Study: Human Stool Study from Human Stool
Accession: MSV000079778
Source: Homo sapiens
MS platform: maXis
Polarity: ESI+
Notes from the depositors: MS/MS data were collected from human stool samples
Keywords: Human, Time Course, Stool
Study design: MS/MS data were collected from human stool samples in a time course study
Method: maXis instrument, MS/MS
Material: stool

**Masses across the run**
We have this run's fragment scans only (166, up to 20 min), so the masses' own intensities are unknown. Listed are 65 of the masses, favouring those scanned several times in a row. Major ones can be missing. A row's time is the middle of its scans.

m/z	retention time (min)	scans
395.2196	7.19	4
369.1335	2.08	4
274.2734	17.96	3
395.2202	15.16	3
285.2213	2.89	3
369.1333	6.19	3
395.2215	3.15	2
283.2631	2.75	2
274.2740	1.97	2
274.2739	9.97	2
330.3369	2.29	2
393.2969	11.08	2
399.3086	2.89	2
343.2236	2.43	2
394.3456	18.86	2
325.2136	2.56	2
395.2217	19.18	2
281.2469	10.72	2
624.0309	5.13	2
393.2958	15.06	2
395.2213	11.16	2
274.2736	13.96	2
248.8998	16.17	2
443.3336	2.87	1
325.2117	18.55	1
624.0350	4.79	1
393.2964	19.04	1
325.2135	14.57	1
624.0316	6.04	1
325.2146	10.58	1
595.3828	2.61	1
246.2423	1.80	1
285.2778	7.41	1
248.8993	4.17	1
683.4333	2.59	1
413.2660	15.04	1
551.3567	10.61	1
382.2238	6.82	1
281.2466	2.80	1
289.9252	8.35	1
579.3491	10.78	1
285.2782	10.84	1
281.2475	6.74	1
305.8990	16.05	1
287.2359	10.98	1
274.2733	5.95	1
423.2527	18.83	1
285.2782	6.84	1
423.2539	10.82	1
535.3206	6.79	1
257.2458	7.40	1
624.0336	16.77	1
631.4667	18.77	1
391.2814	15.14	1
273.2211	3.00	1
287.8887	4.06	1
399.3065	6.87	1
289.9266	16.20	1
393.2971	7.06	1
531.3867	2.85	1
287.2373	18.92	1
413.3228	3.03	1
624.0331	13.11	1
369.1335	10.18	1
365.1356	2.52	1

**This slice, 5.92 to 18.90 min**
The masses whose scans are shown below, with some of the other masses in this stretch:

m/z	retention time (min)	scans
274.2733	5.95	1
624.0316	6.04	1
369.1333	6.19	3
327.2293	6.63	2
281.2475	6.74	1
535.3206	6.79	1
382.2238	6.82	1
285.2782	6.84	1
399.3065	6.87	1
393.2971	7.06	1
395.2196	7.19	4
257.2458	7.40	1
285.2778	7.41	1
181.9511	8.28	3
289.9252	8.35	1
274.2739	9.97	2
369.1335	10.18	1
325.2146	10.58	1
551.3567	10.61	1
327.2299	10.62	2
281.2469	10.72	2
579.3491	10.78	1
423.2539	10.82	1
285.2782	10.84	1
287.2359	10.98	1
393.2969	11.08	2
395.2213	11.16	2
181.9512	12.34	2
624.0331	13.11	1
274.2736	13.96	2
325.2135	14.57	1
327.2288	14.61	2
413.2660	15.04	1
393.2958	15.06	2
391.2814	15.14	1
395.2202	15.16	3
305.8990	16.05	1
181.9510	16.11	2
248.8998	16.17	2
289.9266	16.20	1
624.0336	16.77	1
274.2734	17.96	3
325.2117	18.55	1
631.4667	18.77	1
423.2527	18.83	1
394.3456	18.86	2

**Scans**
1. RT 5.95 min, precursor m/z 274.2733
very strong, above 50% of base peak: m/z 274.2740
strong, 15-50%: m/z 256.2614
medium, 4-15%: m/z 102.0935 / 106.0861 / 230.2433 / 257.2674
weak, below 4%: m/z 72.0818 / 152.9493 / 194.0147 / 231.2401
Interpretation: Tentative composition C16H36NO2+.

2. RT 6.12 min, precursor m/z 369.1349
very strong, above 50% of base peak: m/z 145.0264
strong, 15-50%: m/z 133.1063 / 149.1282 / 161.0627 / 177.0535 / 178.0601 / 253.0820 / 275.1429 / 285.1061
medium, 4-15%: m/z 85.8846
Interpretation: Tentative composition C21H21O6+. Much of the strong signal is not assigned to this ion.

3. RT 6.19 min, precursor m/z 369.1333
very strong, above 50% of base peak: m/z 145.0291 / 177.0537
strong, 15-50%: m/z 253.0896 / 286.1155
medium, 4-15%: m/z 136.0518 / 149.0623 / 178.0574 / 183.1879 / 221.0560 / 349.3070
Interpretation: Ion C21H21O6+, likely [M+H]+ of C21H20O6; structure open. Confidence 0.83.
Ranked candidates for C21H20O6 [M+H]+:
COc1ccc(C=CC(=O)CC(=O)C=Cc2cccc(O)c2OC)cc1O 4%
COc1ccc(C=CC(=O)CC(=O)C=Cc2ccc(O)c(OC)c2)cc1O 4%
1,7-bis(3-hydroxy-4-methoxyphenyl)hepta-1,6-diene-3,5-dione, COc1ccc(C=CC(=O)CC(=O)C=Cc2ccc(OC)c(O)c2)cc1O 3%
none of these 89%
Peak formulas, by exact mass:
145.0291 = C9H5O2+
177.0537 = C10H9O3+

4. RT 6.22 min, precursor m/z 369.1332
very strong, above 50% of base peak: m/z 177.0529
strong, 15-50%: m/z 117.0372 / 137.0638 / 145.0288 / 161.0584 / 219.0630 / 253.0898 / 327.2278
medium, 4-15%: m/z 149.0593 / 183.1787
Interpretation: Tentatively curcumin, COc1cc(C=CC(=O)CC(=O)C=Cc2ccc(O)c(OC)c2)ccc1O or a related isomer (C21H20O6, [M+H]+). Confidence 0.69.
Ranked candidates for C21H20O6 [M+H]+:
curcumin, COc1cc(C=CC(=O)CC(=O)C=Cc2ccc(O)c(OC)c2)ccc1O 13%
COc1ccc(C=CC(=O)CC(=O)C=Cc2cccc(O)c2OC)cc1O 9%
COc1ccc(C=CC(=O)CC(=O)C=Cc2ccc(O)c(OC)c2)cc1O 8%
COc1cc(C=CC(=O)CC(=O)C=Cc2cccc(O)c2OC)ccc1O 6%
COc1ccc(O)c(C=CC(=O)CC(=O)C=Cc2ccc(O)c(OC)c2)c1 5%
none of these 59%
Peak formulas, by exact mass:
145.0288 = C9H5O2+
149.0593 = C9H9O2+
161.0584 = C10H9O2+
177.0529 = C10H9O3+
219.0630 = C12H11O4+

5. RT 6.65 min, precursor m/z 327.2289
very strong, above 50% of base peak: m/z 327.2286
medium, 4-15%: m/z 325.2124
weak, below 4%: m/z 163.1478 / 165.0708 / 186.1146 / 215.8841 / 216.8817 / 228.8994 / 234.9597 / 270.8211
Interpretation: Tentative composition C20H32NaO2+. This ion alone may not settle the call.

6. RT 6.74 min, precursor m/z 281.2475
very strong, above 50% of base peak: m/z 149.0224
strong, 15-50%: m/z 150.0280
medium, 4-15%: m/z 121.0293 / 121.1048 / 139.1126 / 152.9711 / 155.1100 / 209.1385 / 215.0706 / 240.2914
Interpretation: Unknown.

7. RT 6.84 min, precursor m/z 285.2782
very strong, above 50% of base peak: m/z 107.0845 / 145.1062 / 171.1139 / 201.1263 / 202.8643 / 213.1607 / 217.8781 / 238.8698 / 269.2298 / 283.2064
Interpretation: Tentative composition C18H37O2+. This scan alone may not settle the call. Much of the strong signal is not assigned to this ion.

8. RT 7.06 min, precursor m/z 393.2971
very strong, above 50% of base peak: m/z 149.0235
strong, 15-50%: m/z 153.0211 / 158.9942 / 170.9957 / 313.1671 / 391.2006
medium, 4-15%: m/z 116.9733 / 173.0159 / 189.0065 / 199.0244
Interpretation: Tentative composition C22H42NaO4+. This scan alone may not settle the call. Much of the strong signal is not assigned to this ion.

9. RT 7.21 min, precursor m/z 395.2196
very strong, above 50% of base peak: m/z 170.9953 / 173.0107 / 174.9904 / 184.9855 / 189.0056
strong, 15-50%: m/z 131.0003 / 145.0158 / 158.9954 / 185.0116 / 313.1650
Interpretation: Reads as metal adduct ion. This scan alone may not settle the call. Confidence 0.58.

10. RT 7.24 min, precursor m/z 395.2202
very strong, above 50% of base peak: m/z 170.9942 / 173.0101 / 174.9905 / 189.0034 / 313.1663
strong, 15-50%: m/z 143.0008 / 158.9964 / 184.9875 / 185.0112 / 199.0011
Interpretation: Reads as metal adduct ion. This scan alone may not settle the call. Confidence 0.56.

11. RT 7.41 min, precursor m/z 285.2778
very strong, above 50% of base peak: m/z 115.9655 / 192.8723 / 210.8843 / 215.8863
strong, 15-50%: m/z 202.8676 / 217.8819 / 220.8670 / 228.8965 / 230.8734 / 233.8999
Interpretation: Reads as inorganic or metal-containing ion. This scan alone may not settle the call. Confidence 0.72.

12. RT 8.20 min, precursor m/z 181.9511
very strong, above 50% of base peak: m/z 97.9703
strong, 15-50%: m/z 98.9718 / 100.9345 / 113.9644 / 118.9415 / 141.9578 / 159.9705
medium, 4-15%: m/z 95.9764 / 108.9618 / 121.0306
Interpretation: Reads as inorganic or metal-containing ion. Confidence 0.80.

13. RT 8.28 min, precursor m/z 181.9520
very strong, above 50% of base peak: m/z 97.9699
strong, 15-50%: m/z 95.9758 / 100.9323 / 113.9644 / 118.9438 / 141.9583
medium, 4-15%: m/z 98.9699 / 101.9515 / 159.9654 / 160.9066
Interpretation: Reads as inorganic or metal-containing ion. This scan alone may not settle the call. Confidence 0.78.

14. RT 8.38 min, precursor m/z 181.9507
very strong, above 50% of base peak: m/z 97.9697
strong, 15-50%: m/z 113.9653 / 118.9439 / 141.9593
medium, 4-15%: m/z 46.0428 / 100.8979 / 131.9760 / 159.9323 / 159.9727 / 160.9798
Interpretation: Reads as inorganic or metal-containing ion. This scan alone may not settle the call. Confidence 0.78.

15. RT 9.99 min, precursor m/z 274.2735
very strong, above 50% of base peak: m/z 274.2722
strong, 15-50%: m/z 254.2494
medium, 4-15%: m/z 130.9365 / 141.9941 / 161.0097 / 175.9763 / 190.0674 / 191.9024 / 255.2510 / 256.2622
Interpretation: Tentative composition C16H36NO2+.

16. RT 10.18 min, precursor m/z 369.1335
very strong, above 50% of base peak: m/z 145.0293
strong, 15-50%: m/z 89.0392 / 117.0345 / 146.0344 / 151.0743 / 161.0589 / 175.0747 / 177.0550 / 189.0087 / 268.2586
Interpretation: Tentatively curcumin, COc1cc(C=CC(=O)CC(=O)C=Cc2ccc(O)c(OC)c2)ccc1O or a related isomer (C21H20O6, [M+H]+). Confidence 0.56.
Ranked candidates for C21H20O6 [M+H]+:
curcumin, COc1cc(C=CC(=O)CC(=O)C=Cc2ccc(O)c(OC)c2)ccc1O 14%
COc1ccc(C=CC(=O)CC(=O)C=Cc2ccc(O)c(OC)c2)cc1O 9%
COc1ccc(C=CC(=O)CC(=O)C=Cc2cccc(O)c2OC)cc1O 8%
COc1cc(C=CC(=O)CC(=O)C=Cc2cccc(O)c2OC)ccc1O 4%
COc1cc(C=CC(=O)C=C(O)C=Cc2ccc(O)c(CO)c2)ccc1O 4%
none of these 61%
Peak formulas, by exact mass:
89.0392 = C7H5+
117.0345 = C8H5O+
145.0293 = C9H5O2+
151.0743 = C9H11O2+
161.0589 = C10H9O2+
175.0747 = C11H11O2+
177.0550 = C10H9O3+

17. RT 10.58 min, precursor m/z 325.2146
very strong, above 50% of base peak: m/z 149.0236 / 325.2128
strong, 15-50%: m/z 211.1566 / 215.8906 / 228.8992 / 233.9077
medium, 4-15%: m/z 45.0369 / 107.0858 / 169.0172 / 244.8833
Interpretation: Unknown.

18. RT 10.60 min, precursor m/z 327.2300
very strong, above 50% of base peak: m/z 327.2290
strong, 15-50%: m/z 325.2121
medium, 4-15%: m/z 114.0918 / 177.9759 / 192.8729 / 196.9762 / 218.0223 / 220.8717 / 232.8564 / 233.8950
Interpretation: Tentative composition C20H32NaO2+. This ion alone may not settle the call.

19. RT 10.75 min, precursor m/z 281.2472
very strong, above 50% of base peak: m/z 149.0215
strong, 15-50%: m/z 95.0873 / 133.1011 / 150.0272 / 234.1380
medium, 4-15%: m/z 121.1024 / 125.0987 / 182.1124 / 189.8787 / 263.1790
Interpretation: Tentative composition C18H33O2+. Much of the strong signal is not assigned to this ion.

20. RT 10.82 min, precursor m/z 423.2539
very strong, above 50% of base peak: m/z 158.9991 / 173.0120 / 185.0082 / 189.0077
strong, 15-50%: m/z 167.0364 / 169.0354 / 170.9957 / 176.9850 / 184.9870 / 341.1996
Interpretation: No annotation.

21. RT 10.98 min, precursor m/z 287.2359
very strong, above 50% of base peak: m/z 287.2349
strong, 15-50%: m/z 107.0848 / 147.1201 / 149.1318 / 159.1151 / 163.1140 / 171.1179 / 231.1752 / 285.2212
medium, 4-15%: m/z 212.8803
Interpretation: Tentative composition C20H31O+.

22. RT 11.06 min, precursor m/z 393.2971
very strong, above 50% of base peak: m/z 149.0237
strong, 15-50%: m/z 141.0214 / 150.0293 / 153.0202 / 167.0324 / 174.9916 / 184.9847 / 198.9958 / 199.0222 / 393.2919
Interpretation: Tentative composition C22H42NaO4+. This spectrum alone may not be enough to confirm it. Much of the strong signal is not assigned to this ion.

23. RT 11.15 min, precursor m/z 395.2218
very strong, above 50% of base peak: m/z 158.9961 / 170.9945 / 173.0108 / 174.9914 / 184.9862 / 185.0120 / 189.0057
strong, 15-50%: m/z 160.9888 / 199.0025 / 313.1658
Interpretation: Reads as metal adduct ion. This scan alone may not settle the call. Confidence 0.57.

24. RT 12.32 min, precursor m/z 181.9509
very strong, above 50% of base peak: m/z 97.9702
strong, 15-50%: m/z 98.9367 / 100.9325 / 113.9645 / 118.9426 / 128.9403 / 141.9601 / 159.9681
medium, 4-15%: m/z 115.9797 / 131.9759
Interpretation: Reads as inorganic or metal-containing ion. This scan alone may not settle the call. Confidence 0.78.

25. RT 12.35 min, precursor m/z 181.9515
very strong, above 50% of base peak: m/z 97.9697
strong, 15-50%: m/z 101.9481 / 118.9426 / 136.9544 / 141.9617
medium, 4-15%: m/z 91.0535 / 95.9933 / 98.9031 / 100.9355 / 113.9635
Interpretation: Reads as inorganic or metal-containing ion. This scan alone may not settle the call. Confidence 0.78.

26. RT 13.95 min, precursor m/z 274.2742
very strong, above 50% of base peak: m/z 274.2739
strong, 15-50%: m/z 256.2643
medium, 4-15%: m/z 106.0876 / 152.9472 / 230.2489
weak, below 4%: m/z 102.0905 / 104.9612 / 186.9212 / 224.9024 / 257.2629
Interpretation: Tentative composition C16H36NO2+.

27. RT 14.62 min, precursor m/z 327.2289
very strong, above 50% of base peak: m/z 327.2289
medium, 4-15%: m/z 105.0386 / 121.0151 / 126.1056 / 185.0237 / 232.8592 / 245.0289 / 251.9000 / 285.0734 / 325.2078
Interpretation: Tentative composition C20H32NaO2+. This ion alone may not settle the call.

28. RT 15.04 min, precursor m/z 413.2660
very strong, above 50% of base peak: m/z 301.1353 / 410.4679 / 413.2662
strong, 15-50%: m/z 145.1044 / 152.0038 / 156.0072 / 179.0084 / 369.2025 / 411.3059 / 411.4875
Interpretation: Tentative composition C24H38NaO4+. This ion alone may not settle the call. Much of the strong signal is not assigned to this ion.

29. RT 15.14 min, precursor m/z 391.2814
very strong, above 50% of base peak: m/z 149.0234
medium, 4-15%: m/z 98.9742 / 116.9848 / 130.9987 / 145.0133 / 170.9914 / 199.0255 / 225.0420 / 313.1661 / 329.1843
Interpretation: Tentative composition C24H39O4+. This scan alone may not settle the call. Much of the strong signal is not assigned to this ion.

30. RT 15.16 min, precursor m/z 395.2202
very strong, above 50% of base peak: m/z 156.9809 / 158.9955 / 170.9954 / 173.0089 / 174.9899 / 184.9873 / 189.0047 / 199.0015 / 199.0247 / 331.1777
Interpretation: Reads as metal adduct ion. This scan alone may not settle the call. Confidence 0.59.

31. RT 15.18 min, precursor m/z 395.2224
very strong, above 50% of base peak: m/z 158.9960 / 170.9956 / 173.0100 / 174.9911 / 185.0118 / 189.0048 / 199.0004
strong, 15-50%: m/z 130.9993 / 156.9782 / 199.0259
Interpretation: Reads as metal adduct ion. This scan alone may not settle the call. Confidence 0.63.

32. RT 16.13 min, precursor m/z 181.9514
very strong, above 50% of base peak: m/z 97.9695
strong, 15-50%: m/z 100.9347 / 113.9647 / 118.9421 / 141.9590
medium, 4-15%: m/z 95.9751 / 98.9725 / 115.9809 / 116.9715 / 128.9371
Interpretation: Reads as inorganic or metal-containing ion. Confidence 0.80.

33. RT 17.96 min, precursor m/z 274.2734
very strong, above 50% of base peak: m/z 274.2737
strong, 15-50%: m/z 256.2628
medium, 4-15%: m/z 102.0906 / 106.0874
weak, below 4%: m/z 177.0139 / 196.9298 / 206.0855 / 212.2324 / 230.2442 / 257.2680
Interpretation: The ion is C16H36NO2+.

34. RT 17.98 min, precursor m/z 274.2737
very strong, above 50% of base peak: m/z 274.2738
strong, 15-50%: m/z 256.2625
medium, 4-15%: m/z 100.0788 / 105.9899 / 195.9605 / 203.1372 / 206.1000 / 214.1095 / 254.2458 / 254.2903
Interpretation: Tentative composition C16H36NO2+.

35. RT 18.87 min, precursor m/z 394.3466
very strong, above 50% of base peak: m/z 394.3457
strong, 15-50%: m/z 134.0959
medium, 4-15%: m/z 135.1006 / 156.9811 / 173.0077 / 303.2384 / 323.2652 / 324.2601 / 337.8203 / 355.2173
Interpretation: Tentative composition C28H44N+. This scan alone may not settle the call.

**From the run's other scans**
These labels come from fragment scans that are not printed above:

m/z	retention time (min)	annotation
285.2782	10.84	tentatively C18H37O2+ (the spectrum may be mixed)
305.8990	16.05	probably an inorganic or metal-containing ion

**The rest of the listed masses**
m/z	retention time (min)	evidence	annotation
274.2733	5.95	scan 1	tentatively C16H36NO2+
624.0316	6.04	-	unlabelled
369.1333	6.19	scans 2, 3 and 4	tentatively curcumin or an isomer, C21H20O6 [M+H]+
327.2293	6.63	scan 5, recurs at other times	tentatively C20H32NaO2+ (perhaps background, or a peak's tail)
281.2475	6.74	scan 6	unlabelled
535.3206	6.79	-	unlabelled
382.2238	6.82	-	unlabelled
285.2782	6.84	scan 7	tentatively C18H37O2+ (the spectrum may be mixed)
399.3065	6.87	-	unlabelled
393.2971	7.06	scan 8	tentatively C22H42NaO4+ (the spectrum may be mixed)
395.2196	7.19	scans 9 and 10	probably a metal adduct ion
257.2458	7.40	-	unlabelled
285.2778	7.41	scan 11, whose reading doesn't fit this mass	unlabelled
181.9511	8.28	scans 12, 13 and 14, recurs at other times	probably an inorganic or metal-containing ion (perhaps background, or a peak's tail)
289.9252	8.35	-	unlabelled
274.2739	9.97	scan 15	tentatively C16H36NO2+
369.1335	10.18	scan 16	tentatively curcumin or an isomer, C21H20O6 [M+H]+
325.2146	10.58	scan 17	unlabelled
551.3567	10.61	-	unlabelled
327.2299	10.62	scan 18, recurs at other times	tentatively C20H32NaO2+ (perhaps background, or a peak's tail)
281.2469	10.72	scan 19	tentatively C18H33O2+ (the spectrum may be mixed)
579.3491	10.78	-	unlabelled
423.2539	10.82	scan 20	unlabelled
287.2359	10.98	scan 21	tentatively C20H31O+
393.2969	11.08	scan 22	tentatively C22H42NaO4+ (the spectrum may be mixed)
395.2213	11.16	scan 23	probably a metal adduct ion
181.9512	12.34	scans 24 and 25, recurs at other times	probably an inorganic or metal-containing ion (perhaps background, or a peak's tail)
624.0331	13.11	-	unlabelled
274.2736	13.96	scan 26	tentatively C16H36NO2+
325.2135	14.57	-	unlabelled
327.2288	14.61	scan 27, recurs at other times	tentatively C20H32NaO2+ (perhaps background, or a peak's tail)
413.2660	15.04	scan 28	tentatively C24H38NaO4+ (the spectrum may be mixed)
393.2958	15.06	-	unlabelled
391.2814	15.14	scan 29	tentatively C24H39O4+ (the spectrum may be mixed)
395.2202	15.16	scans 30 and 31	probably a metal adduct ion
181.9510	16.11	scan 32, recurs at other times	probably an inorganic or metal-containing ion (perhaps background, or a peak's tail)
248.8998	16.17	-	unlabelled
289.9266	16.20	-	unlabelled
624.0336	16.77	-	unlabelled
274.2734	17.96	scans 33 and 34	probably C16H36NO2+
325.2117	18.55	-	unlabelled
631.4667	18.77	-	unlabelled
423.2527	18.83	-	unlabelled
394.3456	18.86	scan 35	tentatively C28H44N+